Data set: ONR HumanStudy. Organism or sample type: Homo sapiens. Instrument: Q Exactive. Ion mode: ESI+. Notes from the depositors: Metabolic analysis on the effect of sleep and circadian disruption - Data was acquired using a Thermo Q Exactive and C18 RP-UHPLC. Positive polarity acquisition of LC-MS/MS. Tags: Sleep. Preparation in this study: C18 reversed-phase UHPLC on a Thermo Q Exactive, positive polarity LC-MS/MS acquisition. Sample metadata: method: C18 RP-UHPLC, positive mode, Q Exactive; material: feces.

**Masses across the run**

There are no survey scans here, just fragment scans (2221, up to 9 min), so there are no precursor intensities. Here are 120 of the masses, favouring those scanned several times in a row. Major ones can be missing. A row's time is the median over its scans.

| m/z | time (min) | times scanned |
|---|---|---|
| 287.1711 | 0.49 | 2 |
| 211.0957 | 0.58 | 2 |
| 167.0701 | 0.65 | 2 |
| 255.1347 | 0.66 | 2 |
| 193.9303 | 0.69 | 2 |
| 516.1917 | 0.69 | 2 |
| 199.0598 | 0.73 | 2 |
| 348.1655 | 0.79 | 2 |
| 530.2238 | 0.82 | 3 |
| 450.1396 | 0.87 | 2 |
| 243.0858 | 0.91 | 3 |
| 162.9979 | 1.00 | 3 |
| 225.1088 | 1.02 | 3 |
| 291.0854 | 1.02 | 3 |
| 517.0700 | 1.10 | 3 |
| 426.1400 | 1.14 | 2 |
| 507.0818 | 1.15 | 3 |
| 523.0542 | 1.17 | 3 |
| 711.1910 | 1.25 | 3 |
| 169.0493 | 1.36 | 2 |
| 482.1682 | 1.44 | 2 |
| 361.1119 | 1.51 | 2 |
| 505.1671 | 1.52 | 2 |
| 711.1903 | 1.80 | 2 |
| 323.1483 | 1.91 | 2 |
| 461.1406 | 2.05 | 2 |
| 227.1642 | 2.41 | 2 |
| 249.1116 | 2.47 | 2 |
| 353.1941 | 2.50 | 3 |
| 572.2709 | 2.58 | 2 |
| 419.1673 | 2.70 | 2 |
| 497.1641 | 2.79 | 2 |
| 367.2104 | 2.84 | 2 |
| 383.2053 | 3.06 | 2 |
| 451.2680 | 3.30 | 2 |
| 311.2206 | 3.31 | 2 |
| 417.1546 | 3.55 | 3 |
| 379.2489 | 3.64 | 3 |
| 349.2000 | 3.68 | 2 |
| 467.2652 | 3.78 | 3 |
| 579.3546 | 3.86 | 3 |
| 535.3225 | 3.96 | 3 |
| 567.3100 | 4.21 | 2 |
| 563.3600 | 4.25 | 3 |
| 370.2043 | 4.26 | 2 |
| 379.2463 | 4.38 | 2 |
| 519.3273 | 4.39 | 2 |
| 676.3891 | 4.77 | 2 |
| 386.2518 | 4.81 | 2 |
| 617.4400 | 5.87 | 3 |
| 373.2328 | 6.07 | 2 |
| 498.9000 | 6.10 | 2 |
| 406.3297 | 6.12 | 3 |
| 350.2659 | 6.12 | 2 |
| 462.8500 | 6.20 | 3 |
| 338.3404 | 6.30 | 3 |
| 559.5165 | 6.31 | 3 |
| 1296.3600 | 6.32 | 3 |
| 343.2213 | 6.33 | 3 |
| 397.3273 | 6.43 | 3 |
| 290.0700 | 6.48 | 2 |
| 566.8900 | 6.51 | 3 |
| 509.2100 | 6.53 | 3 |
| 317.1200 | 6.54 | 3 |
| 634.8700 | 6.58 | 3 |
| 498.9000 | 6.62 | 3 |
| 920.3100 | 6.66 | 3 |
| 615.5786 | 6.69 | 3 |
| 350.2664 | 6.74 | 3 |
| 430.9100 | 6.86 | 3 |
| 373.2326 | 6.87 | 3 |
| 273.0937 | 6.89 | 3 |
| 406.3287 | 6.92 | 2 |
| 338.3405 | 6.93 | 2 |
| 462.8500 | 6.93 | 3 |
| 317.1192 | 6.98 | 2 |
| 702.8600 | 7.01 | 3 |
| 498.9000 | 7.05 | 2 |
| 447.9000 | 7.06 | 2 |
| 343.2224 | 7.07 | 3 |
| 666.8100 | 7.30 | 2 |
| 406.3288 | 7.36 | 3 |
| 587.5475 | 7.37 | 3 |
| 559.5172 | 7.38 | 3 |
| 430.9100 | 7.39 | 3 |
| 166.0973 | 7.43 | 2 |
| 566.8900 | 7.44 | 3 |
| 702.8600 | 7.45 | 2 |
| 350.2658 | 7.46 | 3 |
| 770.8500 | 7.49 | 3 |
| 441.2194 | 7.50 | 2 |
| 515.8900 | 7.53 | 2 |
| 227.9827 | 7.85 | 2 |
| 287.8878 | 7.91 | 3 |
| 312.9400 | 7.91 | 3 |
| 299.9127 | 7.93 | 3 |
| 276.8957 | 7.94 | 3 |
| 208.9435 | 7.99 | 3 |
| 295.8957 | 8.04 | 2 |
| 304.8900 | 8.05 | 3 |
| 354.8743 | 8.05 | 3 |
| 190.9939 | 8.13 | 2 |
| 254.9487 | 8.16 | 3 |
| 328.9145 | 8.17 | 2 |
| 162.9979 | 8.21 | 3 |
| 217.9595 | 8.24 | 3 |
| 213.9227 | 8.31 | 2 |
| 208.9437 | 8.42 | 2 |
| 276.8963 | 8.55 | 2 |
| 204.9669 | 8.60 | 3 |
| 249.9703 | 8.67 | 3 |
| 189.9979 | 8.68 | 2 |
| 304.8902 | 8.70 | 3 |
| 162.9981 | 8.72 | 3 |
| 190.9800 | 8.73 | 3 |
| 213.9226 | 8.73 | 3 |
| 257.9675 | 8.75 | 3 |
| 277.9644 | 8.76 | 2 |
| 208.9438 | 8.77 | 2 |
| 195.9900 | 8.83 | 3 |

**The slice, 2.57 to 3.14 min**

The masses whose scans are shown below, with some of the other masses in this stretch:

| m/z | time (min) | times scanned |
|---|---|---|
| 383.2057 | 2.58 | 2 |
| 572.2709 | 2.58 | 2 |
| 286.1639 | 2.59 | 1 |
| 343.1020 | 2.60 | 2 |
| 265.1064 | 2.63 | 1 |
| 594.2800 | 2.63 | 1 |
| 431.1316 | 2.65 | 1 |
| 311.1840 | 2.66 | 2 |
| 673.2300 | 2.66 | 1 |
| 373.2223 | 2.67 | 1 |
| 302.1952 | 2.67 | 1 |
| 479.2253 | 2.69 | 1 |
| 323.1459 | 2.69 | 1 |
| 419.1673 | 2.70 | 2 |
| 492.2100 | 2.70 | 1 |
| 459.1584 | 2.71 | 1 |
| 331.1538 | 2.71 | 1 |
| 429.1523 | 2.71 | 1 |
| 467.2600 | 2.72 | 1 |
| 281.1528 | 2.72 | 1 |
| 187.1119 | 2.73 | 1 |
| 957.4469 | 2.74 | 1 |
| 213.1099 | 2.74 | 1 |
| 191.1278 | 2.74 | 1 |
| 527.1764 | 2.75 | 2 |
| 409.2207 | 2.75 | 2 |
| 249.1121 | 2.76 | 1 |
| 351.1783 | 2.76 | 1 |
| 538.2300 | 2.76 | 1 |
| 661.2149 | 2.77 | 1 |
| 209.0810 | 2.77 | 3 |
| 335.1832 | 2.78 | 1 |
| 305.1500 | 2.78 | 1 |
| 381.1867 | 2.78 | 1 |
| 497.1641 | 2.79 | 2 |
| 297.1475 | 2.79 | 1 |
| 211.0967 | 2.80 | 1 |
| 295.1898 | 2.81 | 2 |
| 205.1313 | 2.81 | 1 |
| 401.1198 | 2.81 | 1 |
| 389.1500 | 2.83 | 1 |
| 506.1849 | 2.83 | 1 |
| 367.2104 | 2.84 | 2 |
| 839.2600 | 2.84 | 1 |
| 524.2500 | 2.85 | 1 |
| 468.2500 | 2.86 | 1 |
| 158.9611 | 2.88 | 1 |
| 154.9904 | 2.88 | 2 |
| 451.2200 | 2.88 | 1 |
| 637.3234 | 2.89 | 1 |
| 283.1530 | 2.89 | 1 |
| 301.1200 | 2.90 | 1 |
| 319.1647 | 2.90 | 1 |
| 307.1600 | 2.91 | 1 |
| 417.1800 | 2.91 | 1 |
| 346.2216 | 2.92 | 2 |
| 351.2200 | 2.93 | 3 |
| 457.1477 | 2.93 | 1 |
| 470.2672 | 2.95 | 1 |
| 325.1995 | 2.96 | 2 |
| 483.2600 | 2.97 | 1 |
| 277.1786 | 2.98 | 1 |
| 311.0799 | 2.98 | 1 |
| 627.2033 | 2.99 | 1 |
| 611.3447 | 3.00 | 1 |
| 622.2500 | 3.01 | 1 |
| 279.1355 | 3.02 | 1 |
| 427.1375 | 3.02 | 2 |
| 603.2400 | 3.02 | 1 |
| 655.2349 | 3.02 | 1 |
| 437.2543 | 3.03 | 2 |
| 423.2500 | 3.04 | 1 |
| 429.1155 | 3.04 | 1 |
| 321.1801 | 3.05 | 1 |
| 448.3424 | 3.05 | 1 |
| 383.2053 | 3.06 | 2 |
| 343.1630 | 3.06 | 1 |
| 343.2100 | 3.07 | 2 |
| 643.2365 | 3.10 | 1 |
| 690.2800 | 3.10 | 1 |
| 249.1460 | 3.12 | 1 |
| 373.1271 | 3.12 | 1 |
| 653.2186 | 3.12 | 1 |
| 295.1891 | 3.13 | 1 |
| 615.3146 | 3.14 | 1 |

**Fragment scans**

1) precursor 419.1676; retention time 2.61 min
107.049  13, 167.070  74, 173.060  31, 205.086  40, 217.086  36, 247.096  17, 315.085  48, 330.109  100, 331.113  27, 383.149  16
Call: C22H26O8, [M+H]+: syringaresinol or an isomer (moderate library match). COc1cc(C2OCC3C(c4cc(OC)c(O)c(OC)c4)OCC23)cc(OC)c1O. Class: Lignans, neolignans and related compounds / Furanoid lignans.

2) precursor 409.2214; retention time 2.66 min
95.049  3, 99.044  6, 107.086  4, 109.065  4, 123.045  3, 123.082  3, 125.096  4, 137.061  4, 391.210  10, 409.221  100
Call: Precursor loses H2O to 391.210. C20H34NaO7+; most likely C20H34O7 as [M+Na]+. No structure assigned. This scan alone may not settle the call. Confidence 0.76.

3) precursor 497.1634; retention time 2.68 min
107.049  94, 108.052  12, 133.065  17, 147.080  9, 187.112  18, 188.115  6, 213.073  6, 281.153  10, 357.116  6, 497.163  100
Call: C21H30NaO12+; most likely C21H30O12 as [M+Na]+. No structure assigned. Confidence 0.98.

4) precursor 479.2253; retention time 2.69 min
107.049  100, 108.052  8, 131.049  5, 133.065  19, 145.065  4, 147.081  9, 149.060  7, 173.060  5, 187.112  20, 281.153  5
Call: [M+H]+ of C25H34O9; a weak lead is OCC1OC(OC(CCc2ccc(O)cc2)CC(O)CCc2ccc(O)cc2)C(O)C(O)C1O or something close to it. Confidence 0.52.
Ranked candidates for C25H34O9 [M+H]+:
- OCC1OC(OC(CCc2ccc(O)cc2)CC(O)CCc2ccc(O)cc2)C(O)C(O)C1O (19%)
- other (81%)

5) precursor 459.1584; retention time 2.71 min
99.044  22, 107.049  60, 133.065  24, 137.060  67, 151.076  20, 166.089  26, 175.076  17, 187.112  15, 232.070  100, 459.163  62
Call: C22H28NaO9+; most likely C22H28O9 as [M+Na]+. No structure assigned. Confidence 0.96.
Ranked candidates for C22H28O9 [M+Na]+:
- COc1cc(C(O)C(CO)Oc2c(OC)cc(C=CCO)cc2OC)cc(OC)c1O (44%)
- other (56%)

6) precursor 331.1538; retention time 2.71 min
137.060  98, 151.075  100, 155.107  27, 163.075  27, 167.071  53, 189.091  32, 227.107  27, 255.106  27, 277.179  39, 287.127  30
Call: C19H23O5+; most likely C19H22O5 as [M+H]+. No structure assigned. Confidence 0.88.

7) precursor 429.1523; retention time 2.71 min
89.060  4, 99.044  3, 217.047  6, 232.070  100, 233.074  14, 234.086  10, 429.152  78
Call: C21H26NaO8+; most likely C21H26O8 as [M+Na]+. No structure assigned. Confidence 0.95.
Ranked candidates for C21H26O8 [M+Na]+:
- COc1cc(C(O)C(CO)Oc2c(OC)cc(C=CCO)cc2OC)ccc1O (16%)
- other (84%)

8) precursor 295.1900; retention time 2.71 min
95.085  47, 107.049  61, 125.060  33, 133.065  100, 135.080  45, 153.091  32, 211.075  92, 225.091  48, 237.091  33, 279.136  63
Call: C17H27O4+; most likely C17H26O4 as [M+H]+. No structure assigned. Confidence 0.93.

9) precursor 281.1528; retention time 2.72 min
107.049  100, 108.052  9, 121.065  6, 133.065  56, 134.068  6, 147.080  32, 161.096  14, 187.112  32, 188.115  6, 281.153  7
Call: Ion formula C19H21O2+; adduct and structure open. Confidence 0.98.

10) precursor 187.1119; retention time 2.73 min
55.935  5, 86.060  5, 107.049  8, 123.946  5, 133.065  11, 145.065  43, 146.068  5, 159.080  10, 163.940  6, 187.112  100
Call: Ion formula C13H15O+; adduct and structure open. Confidence 0.97.

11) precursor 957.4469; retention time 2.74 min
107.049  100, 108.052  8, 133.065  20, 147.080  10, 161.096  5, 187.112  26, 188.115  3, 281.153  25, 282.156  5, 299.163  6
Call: Appears at about the same time as scan 4, and together they fit one molecule, C25H34O9, as [M+H]+ there and [2M+H]+ here. So this ion is probably C50H69O18+.

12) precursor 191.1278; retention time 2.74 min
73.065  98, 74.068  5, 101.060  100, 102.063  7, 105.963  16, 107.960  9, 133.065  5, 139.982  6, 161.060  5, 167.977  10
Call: C9H19O4+; most likely C9H18O4 as [M+H]+. No structure assigned. Confidence 0.90.
Ranked candidates for C9H18O4 [M+H]+:
- 1-(1-methoxypropan-2-yloxy)propan-2-yl acetate, COCC(C)OCC(C)OC(C)=O (35%)
- other (65%)

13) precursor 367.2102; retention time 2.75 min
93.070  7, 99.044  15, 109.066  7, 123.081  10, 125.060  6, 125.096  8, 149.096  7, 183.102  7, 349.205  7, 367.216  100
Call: Small ions: 109.066 C7H9O+, 93.070 C7H9+. Candidate ion formulas, none certain: C20H31O6+ 0.41. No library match.

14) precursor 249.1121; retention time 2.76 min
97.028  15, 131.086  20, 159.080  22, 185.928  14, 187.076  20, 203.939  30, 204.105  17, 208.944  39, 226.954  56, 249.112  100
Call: Ion formula probably C14H17O4+.

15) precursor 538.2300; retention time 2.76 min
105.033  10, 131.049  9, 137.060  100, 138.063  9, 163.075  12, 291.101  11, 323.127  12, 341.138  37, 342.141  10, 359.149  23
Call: [M+NH4]+ of C26H32O11; a weak lead is Matairesinoside, COc1cc(CC2COC(=O)C2Cc2ccc(OC3OC(CO)C(O)C(O)C3O)c(OC)c2)ccc1O or something close to it. Confidence 0.51. Likely class: Lignan glycosides.

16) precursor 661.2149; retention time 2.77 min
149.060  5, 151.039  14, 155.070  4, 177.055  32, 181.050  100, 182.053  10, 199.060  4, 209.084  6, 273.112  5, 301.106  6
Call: Ion formula C32H37O15+; adduct and structure open. Confidence 0.98.

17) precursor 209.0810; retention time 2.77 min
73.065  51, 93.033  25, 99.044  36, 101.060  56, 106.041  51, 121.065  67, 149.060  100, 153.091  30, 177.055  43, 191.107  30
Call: Ion formula C11H13O4+; adduct and structure open. Confidence 1.00.

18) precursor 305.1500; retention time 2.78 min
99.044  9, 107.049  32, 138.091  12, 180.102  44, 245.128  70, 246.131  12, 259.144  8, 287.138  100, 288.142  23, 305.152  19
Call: C16H21N2O4+; most likely C16H20N2O4 as [M+H]+. No structure assigned. Confidence 0.94.
Ranked candidates for C16H20N2O4 [M+H]+:
- CCC1=C(C=C2NC(=O)C(CCC(=O)O)=C2C)NC(=O)C1C (8%)
- CCC1C(=O)NC(C=C2NC(=O)C(CCC(=O)O)=C2C)=C1C (8%)
- other (84%)

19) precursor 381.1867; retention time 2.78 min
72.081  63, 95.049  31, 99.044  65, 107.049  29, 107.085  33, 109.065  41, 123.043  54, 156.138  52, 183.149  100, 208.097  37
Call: Small ions: 107.085 C8H11+, 72.081 C4H10N+. Candidate ion formulas, none certain: C15H29N2O9+ 0.18. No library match.

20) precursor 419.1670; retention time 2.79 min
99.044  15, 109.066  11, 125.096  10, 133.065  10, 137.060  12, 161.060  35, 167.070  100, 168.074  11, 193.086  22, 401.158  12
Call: Precursor loses H2O to 401.158. C22H27O8+; most likely C22H26O8 as [M+H]+. No structure assigned. Confidence 0.90.
Ranked candidates for C22H26O8 [M+H]+:
- 3,4-bis[(4-hydroxy-3,5-dimethoxyphenyl)methyl]oxolan-2-one, COc1cc(CC2COC(=O)C2Cc2cc(OC)c(O)c(OC)c2)cc(OC)c1O (in silico) (11%)
- other (89%)

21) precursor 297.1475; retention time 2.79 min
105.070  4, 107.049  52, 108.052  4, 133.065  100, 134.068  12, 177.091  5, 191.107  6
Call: Ion formula C19H21O3+; adduct and structure open. Confidence 0.97.

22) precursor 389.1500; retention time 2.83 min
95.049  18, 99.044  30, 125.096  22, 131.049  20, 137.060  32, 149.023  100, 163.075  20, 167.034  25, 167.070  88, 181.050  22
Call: Candidate ion formulas, none certain: C23H21N2O4+ 0.29. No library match.

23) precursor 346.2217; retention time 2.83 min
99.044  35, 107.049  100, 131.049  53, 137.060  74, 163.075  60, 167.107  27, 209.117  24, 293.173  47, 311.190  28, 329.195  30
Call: Precursor loses NH3 to 329.195. C17H32NO6+; most likely C17H28O6 as [M+NH4]+. No structure assigned. Confidence 0.88.

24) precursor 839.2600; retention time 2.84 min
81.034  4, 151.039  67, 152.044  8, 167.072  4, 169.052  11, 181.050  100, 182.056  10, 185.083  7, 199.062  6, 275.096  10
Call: Ion formula C38H47O21+; adduct and structure open. Confidence 0.94.

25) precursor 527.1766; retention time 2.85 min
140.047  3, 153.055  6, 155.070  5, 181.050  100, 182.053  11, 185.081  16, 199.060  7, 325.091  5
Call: [M+H]+ of C24H30O13; a weak lead is COc1cc(C(=O)OCC2OC(Oc3cc(OC)c(OC)c(OC)c3)C(O)C(O)C2O)cc(OC)c1O or something close to it. Confidence 0.53. Likely class: Tannins.
Ranked candidates for C24H30O13 [M+H]+:
- COc1cc(C(=O)OCC2OC(Oc3cc(OC)c(OC)c(OC)c3)C(O)C(O)C2O)cc(OC)c1O (12%)
- COc1cc(OC)c(OC2OC(COC(=O)c3cc(OC)c(O)c(OC)c3)C(O)C(O)C2O)c(OC)c1 (in silico) (4%)
- other (84%)

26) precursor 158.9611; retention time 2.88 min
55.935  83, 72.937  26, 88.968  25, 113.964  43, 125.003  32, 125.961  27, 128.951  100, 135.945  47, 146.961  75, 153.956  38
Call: Likely inorganic or metal-containing ion. Confidence 0.80.

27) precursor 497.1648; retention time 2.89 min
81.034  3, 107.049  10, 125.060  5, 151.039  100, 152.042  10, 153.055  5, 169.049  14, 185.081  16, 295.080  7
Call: [M+H]+ of C23H28O12; a weak lead is COc1cc(C(=O)OCC2OC(Oc3cc(OC)c(OC)c(OC)c3)C(O)C(O)C2O)ccc1O or something close to it. Confidence 0.53. Likely class: Tannins.
Ranked candidates for C23H28O12 [M+H]+:
- COc1cc(C(=O)OCC2OC(Oc3cc(OC)c(OC)c(OC)c3)C(O)C(O)C2O)ccc1O (42%)
- other (58%)

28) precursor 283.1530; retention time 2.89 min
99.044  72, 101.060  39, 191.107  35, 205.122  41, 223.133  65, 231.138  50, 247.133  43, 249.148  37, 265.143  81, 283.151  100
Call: Ion formula probably C15H23O5+. Confidence 0.90.

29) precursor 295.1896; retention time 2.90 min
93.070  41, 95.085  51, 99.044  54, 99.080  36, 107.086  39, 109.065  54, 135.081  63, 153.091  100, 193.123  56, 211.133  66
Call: C17H27O4+; most likely C17H26O4 as [M+H]+. No structure assigned. Confidence 0.83.

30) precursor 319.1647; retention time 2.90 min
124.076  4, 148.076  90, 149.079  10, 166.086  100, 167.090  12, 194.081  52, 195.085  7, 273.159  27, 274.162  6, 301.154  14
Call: C17H23N2O4+; most likely C17H22N2O4 as [M+H]+. No structure assigned. Confidence 0.96.

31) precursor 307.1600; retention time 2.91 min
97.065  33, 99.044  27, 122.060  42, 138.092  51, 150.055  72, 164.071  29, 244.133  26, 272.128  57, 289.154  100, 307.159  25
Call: No confident formula. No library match.

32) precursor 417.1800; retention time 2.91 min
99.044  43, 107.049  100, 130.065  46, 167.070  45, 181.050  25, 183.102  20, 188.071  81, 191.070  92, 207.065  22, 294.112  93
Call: C25H25N2O4+; most likely C25H24N2O4 as [M+H]+. No structure assigned. This scan alone may not settle the call. Confidence 0.72.

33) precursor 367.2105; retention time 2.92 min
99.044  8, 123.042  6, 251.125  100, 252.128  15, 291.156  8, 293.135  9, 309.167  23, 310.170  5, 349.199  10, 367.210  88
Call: Likely magnesium adduct ion: MgC16H36O5Cl+. Confidence 0.67.

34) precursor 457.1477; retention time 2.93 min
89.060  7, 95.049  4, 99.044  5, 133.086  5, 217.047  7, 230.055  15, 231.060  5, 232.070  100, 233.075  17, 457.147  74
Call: C22H26NaO9+; most likely C22H26O9 as [M+Na]+. No structure assigned. Confidence 0.94.
Ranked candidates for C22H26O9 [M+Na]+:
- COc1cc(C(=O)C(CO)Oc2c(OC)cc(C=CCO)cc2OC)cc(OC)c1O (in silico) (13%)
- COc1cc(C(O)C(CO)Oc2c(OC)cc(C=CCO)cc2OC)cc2c1OCO2 (in silico) (5%)
- other (82%)

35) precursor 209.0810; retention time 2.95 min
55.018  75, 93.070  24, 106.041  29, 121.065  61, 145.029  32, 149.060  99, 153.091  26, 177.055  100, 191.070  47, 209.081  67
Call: Formula C11H12O4, ion [M+H]+. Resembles Sinapaldehyde (COc1cc(C=CC=O)cc(OC)c1O) but not peak for peak; possibly an isomer. Belongs to Phenols.

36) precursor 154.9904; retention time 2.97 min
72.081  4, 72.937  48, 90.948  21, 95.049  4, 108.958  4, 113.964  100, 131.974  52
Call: Likely inorganic or metal-containing ion. Confidence 0.80.

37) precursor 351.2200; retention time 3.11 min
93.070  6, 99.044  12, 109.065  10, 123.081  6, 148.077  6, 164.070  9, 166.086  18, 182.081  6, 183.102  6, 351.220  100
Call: Ion formula C20H31O5+; adduct and structure open. This scan alone may not settle the call. Confidence 0.95.

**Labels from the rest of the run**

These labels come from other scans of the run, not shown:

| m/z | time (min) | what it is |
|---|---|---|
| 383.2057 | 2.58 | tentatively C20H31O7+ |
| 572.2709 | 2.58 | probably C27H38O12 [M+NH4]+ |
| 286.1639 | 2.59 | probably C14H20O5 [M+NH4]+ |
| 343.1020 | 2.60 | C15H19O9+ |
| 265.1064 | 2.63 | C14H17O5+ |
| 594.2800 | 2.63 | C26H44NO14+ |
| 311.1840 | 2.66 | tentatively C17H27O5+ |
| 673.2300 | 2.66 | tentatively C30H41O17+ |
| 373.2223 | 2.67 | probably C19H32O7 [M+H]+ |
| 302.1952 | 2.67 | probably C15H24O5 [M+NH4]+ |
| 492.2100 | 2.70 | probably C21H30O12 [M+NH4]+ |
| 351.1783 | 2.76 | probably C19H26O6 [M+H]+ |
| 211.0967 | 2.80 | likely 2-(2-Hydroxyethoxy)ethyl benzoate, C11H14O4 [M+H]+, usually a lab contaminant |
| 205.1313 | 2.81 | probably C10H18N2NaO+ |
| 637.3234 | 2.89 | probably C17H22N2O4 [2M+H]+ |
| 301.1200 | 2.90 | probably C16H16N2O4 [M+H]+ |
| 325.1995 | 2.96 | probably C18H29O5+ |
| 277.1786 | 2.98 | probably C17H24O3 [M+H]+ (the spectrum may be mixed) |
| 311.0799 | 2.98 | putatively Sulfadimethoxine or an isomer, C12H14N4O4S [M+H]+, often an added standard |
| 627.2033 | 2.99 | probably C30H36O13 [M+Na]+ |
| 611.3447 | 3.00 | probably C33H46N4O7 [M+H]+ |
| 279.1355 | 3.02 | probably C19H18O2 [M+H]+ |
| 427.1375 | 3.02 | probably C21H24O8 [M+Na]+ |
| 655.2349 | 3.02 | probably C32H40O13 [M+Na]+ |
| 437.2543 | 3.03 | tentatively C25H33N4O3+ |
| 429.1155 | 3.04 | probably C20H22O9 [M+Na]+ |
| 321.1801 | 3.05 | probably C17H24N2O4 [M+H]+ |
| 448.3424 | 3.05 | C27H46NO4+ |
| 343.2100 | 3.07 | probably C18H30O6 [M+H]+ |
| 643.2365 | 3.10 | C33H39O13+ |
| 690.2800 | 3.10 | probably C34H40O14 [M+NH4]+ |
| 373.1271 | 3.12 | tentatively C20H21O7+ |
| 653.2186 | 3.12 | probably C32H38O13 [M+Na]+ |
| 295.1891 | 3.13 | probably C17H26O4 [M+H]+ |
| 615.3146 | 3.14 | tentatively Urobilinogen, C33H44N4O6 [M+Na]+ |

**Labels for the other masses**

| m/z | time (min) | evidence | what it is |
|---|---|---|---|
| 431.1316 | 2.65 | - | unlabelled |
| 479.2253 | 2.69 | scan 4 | tentatively OCC1OC(OC(CCc2ccc(O)cc2)CC(O)CCc2ccc(O)cc2)C(O)C(O)C1O or an isomer, C25H34O9 [M+H]+ |
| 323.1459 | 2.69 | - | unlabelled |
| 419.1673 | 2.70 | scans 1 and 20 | tentatively syringaresinol or an isomer, C22H26O8 [M+H]+ |
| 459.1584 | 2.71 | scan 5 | probably C22H28O9 [M+Na]+ |
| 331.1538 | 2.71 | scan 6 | probably C19H22O5 [M+H]+ |
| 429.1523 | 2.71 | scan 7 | probably C21H26O8 [M+Na]+ |
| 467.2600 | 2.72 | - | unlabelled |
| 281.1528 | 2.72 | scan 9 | C19H21O2+ |
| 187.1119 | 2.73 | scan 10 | C13H15O+ |
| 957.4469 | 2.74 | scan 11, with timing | probably [2M+H]+ of the molecule that gives 479.2253 (C25H34O9) |
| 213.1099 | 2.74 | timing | probably [M+Na]+ of the molecule that gives 191.1278 (C9H18O4) |
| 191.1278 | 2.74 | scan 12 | probably C9H18O4 [M+H]+ |
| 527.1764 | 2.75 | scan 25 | tentatively COc1cc(C(=O)OCC2OC(Oc3cc(OC)c(OC)c(OC)c3)C(O)C(O)C2O)cc(OC)c1O or an isomer, C24H30O13 [M+H]+ |
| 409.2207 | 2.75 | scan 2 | probably C20H34O7 [M+Na]+ |
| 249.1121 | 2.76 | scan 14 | tentatively C14H17O4+ |
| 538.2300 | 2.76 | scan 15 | tentatively Matairesinoside or an isomer, C26H32O11 [M+NH4]+ |
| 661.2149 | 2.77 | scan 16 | C32H37O15+ |
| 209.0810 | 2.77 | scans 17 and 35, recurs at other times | tentatively Sinapaldehyde or an isomer, C11H12O4 [M+H]+ (perhaps background, or a peak's tail) |
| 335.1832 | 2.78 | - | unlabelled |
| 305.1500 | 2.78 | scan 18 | probably C16H20N2O4 [M+H]+ |
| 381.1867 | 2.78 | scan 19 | unlabelled |
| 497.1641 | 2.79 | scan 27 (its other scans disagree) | tentatively COc1cc(C(=O)OCC2OC(Oc3cc(OC)c(OC)c(OC)c3)C(O)C(O)C2O)ccc1O or an isomer, C23H28O12 [M+H]+ |
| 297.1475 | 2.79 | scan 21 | C19H21O3+ |
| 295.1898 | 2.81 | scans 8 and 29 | probably C17H26O4 [M+H]+ |
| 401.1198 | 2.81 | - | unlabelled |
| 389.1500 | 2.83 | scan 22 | unlabelled |
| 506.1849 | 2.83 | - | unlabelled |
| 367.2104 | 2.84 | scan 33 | probably a magnesium adduct ion |
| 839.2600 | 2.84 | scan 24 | C38H47O21+ |
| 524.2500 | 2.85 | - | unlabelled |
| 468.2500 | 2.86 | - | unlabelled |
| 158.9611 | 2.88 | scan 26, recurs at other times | probably an inorganic or metal-containing ion (perhaps background, or a peak's tail) |
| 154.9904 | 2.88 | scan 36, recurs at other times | probably an inorganic or metal-containing ion (perhaps background, or a peak's tail) |
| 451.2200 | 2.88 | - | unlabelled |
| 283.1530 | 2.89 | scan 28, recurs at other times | tentatively C15H23O5+ (perhaps background, or a peak's tail) |
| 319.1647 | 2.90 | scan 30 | probably C17H22N2O4 [M+H]+ |
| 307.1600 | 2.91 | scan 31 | unlabelled |
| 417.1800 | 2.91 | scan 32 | probably C25H24N2O4 [M+H]+ |
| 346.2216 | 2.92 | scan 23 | probably C17H28O6 [M+NH4]+ |
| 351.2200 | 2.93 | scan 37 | probably C20H31O5+ |
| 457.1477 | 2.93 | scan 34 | probably C22H26O9 [M+Na]+ |
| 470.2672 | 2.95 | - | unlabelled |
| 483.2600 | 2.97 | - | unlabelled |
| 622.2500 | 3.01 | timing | probably [M+NH4]+ of the molecule that gives 627.2033 (C30H36O13) |
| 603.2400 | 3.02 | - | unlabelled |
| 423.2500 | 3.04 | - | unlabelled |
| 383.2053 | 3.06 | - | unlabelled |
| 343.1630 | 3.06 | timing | probably [M+Na]+ of the molecule that gives 321.1801 (C17H24N2O4) |
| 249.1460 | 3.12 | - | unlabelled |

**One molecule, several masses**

- At 2.69 min, 2 masses probably come from one molecule, tentatively OCC1OC(OC(CCc2ccc(O)cc2)CC(O)CCc2ccc(O)cc2)C(O)C(O)C1O or an isomer (C25H34O9): 479.2253 [M+H]+ and 957.4469 [2M+H]+.
- At 2.74 min, 2 masses probably come from one molecule, C9H18O4: 191.1278 [M+H]+ and 213.1099 [M+Na]+.
- At 2.99 min, 2 masses probably come from one molecule, C30H36O13: 627.2033 [M+Na]+ and 622.2500 [M+NH4]+.
- At 3.05 min, 2 masses probably come from one molecule, C17H24N2O4: 321.1801 [M+H]+ and 343.1630 [M+Na]+.